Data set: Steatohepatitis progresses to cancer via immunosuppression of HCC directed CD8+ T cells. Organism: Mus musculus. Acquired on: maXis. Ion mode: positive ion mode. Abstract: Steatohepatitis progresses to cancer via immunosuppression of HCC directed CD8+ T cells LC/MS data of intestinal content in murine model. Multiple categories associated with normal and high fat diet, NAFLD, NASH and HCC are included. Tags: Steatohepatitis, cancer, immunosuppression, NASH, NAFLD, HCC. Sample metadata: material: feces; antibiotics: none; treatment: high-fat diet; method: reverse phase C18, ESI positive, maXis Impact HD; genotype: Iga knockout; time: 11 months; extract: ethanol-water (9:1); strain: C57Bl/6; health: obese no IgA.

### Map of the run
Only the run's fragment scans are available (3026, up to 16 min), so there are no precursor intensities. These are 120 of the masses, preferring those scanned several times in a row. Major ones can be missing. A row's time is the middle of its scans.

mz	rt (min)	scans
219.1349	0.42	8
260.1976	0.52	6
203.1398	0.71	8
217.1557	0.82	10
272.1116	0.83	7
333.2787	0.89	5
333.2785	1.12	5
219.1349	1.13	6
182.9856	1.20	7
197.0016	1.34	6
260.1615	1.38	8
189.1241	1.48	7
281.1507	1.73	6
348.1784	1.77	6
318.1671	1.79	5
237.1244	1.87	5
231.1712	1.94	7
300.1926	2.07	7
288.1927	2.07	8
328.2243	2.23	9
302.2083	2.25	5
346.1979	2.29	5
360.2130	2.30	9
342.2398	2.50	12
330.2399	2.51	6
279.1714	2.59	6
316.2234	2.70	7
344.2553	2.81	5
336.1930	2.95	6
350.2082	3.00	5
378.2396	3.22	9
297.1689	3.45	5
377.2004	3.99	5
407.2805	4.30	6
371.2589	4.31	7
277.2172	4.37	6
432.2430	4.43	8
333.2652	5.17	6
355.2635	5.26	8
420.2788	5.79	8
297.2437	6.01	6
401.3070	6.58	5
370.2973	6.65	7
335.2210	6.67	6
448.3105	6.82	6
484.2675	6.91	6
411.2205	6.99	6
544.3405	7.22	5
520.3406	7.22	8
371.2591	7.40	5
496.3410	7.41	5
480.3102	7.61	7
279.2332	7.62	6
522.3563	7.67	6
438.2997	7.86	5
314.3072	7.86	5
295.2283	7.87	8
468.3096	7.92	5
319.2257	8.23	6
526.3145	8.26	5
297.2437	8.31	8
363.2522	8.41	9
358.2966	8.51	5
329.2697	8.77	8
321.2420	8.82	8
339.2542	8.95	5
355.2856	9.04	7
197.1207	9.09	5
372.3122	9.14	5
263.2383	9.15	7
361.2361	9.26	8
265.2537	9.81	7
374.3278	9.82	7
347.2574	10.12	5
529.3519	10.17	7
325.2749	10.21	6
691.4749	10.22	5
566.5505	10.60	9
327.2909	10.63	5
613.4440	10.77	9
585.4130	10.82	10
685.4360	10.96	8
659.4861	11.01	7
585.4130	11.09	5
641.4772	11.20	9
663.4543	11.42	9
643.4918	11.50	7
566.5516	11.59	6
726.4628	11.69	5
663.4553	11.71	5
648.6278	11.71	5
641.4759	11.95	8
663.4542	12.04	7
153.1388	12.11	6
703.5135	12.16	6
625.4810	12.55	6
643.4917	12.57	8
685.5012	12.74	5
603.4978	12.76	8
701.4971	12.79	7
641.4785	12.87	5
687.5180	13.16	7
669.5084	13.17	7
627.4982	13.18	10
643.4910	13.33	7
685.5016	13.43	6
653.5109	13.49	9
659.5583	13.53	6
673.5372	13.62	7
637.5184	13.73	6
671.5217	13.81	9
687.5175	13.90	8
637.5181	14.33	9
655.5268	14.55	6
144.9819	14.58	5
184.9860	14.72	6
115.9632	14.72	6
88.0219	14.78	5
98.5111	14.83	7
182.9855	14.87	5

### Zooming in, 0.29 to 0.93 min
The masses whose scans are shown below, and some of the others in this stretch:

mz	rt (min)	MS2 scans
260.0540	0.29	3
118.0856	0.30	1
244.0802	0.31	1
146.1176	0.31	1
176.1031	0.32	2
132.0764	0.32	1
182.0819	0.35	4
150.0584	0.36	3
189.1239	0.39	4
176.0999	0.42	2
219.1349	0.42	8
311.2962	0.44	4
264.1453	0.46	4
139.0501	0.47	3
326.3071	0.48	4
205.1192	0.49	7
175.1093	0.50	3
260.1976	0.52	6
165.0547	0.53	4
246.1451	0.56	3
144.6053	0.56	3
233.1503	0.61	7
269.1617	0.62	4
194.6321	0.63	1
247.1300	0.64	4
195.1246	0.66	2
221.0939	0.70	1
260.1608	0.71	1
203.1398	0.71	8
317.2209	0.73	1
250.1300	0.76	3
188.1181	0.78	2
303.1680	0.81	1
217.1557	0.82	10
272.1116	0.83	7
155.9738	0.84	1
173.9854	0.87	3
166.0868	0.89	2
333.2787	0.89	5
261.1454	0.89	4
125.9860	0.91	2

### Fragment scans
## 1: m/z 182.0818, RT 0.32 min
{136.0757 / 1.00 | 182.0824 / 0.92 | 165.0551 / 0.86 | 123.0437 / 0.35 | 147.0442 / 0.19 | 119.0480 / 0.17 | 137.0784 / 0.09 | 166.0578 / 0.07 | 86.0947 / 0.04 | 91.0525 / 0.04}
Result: Putatively Tyrosine (C9H11NO3, [M+H]+): NC(Cc1ccc(O)cc1)C(=O)O. Class: Organic acids and derivatives / Carboxylic acids and derivatives.
Peak formulas, by exact mass: 182.0824: precursor; 165.0551: C9H9O3+ (NH3 lost); 147.0442: C9H7O2+ (H2O + NH3 lost); 136.0757: C8H10NO+ (CH2O2 lost); 123.0437: C7H7O2+ (C2H5NO lost)

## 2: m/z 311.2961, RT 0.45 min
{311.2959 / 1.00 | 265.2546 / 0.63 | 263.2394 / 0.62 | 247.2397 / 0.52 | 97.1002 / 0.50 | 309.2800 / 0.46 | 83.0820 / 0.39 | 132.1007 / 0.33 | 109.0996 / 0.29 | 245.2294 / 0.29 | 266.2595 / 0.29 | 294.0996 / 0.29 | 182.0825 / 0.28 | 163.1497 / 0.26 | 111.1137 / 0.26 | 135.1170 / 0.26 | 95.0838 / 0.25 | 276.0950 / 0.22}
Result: The ion is C20H39O2+. A better scan would help confirm this.

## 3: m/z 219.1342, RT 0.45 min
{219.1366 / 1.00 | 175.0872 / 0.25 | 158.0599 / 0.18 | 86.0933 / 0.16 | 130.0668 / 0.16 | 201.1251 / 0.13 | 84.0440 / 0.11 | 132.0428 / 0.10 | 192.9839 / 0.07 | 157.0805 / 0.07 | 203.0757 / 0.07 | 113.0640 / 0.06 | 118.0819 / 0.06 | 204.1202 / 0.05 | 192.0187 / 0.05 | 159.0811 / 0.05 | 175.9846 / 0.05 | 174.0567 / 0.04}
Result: Small ions: 84.0440 C4H6NO+.

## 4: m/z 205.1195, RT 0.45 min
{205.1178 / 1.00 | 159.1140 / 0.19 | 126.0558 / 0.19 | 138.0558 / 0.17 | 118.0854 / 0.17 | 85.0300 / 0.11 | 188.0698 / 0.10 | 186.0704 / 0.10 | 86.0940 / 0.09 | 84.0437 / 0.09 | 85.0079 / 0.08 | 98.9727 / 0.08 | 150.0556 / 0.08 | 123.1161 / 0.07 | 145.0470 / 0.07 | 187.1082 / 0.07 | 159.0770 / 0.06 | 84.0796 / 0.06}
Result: Tentative composition C8H17N2O4+.

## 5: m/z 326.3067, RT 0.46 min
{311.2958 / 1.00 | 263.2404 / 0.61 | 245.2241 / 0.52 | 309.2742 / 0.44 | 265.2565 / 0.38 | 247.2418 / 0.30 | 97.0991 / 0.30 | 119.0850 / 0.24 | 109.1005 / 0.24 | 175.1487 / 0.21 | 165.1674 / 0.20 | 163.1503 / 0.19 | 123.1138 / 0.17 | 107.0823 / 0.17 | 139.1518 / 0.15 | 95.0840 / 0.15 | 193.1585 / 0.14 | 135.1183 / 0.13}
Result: The ion is C20H40NO2+. A better scan would help confirm this. Some main peaks are unassigned, so the spectrum may be mixed.

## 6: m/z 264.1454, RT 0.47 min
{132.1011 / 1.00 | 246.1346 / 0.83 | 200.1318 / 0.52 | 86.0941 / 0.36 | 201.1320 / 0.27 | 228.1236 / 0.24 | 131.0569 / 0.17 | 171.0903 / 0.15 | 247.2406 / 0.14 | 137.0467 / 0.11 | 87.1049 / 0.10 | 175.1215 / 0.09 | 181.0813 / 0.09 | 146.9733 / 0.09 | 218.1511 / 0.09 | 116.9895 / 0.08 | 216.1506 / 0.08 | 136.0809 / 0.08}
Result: Tentative composition C11H22NO6+. A better scan would help confirm this.
Peak formulas, by exact mass: 246.1346: C11H20NO5+ (H2O lost); 228.1236: C11H18NO4+ (2 H2O lost); 137.0467: C7H7NO2+•; 132.1011: C6H14NO2+

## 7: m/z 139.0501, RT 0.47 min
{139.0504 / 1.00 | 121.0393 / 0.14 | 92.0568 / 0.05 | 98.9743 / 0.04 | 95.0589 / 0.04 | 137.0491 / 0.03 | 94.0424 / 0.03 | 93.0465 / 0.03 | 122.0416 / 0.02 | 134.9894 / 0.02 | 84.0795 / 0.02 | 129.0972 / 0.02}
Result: C6H7N2O2+; most likely C6H6N2O2 as [M+H]+. No structure assigned.

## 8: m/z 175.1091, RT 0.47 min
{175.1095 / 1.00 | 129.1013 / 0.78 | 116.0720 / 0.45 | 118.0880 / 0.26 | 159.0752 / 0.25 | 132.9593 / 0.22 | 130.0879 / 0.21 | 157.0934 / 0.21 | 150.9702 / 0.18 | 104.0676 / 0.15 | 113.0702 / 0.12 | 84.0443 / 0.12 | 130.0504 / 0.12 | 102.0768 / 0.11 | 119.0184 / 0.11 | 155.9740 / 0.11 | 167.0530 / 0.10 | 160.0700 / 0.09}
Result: Precursor loses CH3NO to 130.0879, C2H7N to 130.0504, C3H9NO2 to 84.0443. Small ions: 130.0504 C5H8NO3+, 84.0443 C4H6NO+.

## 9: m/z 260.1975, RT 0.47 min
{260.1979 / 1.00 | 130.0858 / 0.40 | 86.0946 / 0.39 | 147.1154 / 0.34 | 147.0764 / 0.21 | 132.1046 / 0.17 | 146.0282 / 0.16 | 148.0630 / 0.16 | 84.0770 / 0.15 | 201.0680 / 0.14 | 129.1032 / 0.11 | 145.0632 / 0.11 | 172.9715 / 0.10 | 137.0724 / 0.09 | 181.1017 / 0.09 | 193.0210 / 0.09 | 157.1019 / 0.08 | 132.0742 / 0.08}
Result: C12H26N3O3+; most likely C12H25N3O3 as [M+H]+. No structure assigned.

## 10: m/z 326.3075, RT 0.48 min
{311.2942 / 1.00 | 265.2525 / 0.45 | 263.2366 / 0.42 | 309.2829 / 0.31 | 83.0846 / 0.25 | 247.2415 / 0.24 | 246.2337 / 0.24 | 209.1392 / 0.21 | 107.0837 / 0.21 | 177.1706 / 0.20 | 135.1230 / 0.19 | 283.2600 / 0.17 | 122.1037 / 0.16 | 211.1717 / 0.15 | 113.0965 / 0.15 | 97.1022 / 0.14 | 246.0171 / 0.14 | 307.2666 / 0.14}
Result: Tentative composition C20H40NO2+.

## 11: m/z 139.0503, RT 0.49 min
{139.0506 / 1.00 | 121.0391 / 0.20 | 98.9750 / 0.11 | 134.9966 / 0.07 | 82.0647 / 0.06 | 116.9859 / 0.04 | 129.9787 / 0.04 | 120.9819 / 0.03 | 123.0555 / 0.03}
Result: [M+H]+ of C6H6N2O2, probably Urocanic acid, O=C(O)C=Cc1cnc[nH]1.

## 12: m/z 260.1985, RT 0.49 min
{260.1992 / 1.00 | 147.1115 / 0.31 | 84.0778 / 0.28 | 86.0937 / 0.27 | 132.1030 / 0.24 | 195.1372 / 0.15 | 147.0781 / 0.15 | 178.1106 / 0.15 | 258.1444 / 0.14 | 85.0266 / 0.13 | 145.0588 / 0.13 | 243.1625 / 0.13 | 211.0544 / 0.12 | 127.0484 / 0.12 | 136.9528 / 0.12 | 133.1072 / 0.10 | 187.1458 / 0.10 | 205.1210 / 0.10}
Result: Small ions: 132.1030 C6H14NO2+.

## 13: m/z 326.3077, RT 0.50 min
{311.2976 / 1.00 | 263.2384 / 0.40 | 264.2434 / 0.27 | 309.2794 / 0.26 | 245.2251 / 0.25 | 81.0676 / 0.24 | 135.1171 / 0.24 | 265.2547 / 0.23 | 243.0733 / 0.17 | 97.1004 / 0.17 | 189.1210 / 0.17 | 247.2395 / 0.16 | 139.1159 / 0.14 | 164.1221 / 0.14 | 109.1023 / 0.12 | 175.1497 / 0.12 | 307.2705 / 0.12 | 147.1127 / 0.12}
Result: Tentative composition C20H40NO2+. Some main peaks are unassigned, so the spectrum may be mixed.

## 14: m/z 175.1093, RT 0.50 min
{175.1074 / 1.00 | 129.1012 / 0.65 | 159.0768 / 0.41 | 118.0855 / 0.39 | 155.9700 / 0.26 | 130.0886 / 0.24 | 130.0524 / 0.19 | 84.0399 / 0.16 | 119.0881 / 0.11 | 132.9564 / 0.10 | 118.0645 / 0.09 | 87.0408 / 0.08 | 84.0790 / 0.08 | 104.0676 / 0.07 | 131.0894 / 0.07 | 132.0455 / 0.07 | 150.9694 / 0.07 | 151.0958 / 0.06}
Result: The ion is C7H15N2O3+. A better scan would help confirm this.

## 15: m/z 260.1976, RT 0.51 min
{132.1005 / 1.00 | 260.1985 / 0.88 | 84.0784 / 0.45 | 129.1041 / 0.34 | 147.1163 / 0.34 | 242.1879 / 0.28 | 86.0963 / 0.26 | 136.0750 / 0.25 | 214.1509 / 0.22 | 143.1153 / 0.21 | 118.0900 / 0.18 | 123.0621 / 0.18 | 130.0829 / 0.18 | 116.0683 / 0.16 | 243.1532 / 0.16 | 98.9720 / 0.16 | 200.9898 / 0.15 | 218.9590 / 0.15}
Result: C12H26N3O3+; most likely C12H25N3O3 as [M+H]+. No structure assigned.

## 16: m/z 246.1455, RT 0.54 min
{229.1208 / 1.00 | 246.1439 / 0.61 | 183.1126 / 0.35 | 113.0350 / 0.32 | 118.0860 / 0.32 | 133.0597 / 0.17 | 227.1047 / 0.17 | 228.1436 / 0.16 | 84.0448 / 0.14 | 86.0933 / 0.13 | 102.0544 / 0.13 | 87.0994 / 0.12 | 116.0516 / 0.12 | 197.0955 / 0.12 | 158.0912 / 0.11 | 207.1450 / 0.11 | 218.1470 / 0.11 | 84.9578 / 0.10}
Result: Tentative composition C10H20N3O4+. A better scan would help confirm this.

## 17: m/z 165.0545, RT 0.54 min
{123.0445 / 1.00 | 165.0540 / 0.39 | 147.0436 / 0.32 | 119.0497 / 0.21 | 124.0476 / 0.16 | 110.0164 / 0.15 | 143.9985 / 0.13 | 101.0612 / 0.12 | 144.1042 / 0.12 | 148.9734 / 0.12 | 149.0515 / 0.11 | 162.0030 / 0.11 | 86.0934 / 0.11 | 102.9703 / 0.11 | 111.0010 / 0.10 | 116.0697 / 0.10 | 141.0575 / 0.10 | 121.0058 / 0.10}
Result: The ion is C9H9O3+.
Peak formulas, by exact mass: 165.0540: precursor; 147.0436: C9H7O2+ (H2O lost); 123.0445: C7H7O2+ (C2H2O lost); 119.0497: C8H7O+ (CH2O2 lost)

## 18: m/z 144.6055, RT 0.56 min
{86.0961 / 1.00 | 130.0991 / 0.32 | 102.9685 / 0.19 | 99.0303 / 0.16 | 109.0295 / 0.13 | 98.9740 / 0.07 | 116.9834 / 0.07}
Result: Not annotated.

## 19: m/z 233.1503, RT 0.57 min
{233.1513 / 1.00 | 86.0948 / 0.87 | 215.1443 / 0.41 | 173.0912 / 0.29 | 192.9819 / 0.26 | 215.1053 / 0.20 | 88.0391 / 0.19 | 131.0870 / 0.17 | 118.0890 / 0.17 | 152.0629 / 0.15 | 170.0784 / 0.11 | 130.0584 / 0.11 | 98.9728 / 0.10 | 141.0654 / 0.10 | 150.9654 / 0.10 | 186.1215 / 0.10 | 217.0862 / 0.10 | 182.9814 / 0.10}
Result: Tentative composition C10H21N2O4+. Some main peaks are unassigned, so the spectrum may be mixed.

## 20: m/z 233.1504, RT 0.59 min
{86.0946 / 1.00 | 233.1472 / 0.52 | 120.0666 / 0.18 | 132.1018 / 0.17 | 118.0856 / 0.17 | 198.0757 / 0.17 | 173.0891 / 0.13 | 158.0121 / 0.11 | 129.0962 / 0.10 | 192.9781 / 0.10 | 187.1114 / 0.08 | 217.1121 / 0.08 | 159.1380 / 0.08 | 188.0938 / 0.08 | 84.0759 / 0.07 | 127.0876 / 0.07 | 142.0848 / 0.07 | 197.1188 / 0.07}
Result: Small ions: 127.0876 C6H11N2O+, 118.0856 C5H12NO2+.

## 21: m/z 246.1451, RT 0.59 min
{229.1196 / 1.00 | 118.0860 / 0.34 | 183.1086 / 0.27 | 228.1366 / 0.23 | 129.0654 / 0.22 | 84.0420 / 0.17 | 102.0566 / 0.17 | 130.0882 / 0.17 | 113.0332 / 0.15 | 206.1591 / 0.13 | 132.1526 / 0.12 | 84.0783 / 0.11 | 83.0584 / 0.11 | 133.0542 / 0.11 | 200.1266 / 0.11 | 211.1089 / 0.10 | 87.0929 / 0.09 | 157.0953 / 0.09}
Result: Tentative composition C10H20N3O4+. A better scan would help confirm this.

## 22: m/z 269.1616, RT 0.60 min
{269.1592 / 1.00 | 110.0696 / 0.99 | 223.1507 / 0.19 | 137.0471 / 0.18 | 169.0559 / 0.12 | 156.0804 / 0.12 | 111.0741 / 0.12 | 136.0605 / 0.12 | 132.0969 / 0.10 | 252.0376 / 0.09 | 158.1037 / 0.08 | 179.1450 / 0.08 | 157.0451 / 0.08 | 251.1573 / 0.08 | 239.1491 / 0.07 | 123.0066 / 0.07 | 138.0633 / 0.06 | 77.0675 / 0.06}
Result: Tentative composition C12H21N4O3+. A better scan would help confirm this.

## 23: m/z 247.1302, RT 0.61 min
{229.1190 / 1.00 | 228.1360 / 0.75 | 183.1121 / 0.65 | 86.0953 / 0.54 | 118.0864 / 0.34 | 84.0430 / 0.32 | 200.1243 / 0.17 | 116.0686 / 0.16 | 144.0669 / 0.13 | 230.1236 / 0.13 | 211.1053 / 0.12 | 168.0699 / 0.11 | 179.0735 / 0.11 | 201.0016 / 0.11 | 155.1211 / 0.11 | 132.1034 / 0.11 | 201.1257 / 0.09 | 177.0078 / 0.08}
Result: The ion is C10H19N2O5+. A better scan would help confirm this.

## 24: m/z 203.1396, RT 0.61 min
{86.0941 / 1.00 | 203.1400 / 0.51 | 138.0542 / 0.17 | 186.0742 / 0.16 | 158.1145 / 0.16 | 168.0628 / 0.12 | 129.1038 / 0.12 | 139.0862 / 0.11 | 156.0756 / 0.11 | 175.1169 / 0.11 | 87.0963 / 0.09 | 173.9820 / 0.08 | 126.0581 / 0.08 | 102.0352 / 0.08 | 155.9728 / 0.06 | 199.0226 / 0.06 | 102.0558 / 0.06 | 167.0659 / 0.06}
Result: C9H19N2O3+; most likely C9H18N2O3 as [M+H]+. No structure assigned. Some main peaks are unassigned, so the spectrum may be mixed.

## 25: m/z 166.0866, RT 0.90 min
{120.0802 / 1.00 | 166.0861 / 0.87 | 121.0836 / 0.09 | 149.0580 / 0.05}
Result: C9H11NO2, seen as [M+H]+. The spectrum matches Phenylalanine, NC(Cc1ccccc1)C(=O)O (MSI level 2).
Peak formulas, by exact mass: 166.0861: precursor; 120.0802: C8H10N+ (CH2O2 lost)

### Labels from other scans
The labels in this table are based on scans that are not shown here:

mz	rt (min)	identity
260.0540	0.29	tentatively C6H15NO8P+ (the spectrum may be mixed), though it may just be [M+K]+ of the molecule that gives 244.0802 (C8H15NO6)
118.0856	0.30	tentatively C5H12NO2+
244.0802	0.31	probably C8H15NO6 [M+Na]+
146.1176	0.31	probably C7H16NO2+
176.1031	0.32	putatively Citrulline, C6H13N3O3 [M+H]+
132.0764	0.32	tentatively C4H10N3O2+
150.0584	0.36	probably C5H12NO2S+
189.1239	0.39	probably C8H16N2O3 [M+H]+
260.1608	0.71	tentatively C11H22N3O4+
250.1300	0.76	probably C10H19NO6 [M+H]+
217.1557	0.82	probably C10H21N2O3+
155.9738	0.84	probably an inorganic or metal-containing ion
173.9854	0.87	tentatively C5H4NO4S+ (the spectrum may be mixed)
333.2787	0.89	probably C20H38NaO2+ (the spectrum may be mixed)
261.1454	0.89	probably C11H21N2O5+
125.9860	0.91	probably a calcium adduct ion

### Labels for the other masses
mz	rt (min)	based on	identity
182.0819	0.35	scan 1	putatively Tyrosine, C9H11NO3 [M+H]+
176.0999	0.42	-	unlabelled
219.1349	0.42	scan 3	unlabelled
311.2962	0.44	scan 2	probably C20H39O2+
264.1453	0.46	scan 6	tentatively C11H22NO6+
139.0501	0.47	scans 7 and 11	likely Urocanic acid, C6H6N2O2 [M+H]+
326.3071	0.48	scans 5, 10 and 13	probably C20H40NO2+ (the spectrum may be mixed)
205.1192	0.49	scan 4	tentatively C8H17N2O4+
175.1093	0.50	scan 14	probably C7H15N2O3+
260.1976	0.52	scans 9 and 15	probably C12H25N3O3 [M+H]+
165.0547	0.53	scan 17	C9H9O3+
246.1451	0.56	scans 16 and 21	tentatively C10H20N3O4+
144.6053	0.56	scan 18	unlabelled
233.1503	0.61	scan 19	tentatively C10H21N2O4+ (the spectrum may be mixed)
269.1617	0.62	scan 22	tentatively C12H21N4O3+
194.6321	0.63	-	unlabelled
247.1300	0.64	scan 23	probably C10H19N2O5+
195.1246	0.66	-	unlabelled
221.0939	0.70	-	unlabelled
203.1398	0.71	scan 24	probably C9H18N2O3 [M+H]+ (the spectrum may be mixed)
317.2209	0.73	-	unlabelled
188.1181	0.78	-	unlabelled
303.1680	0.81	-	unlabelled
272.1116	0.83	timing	probably [M+Na]+ of the molecule that gives 250.1300 (C10H19NO6)
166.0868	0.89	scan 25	putatively Phenylalanine, C9H11NO2 [M+H]+

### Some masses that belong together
- At 0.76 min, 2 masses probably come from one molecule, C10H19NO6: 250.1300 [M+H]+ and 272.1116 [M+Na]+.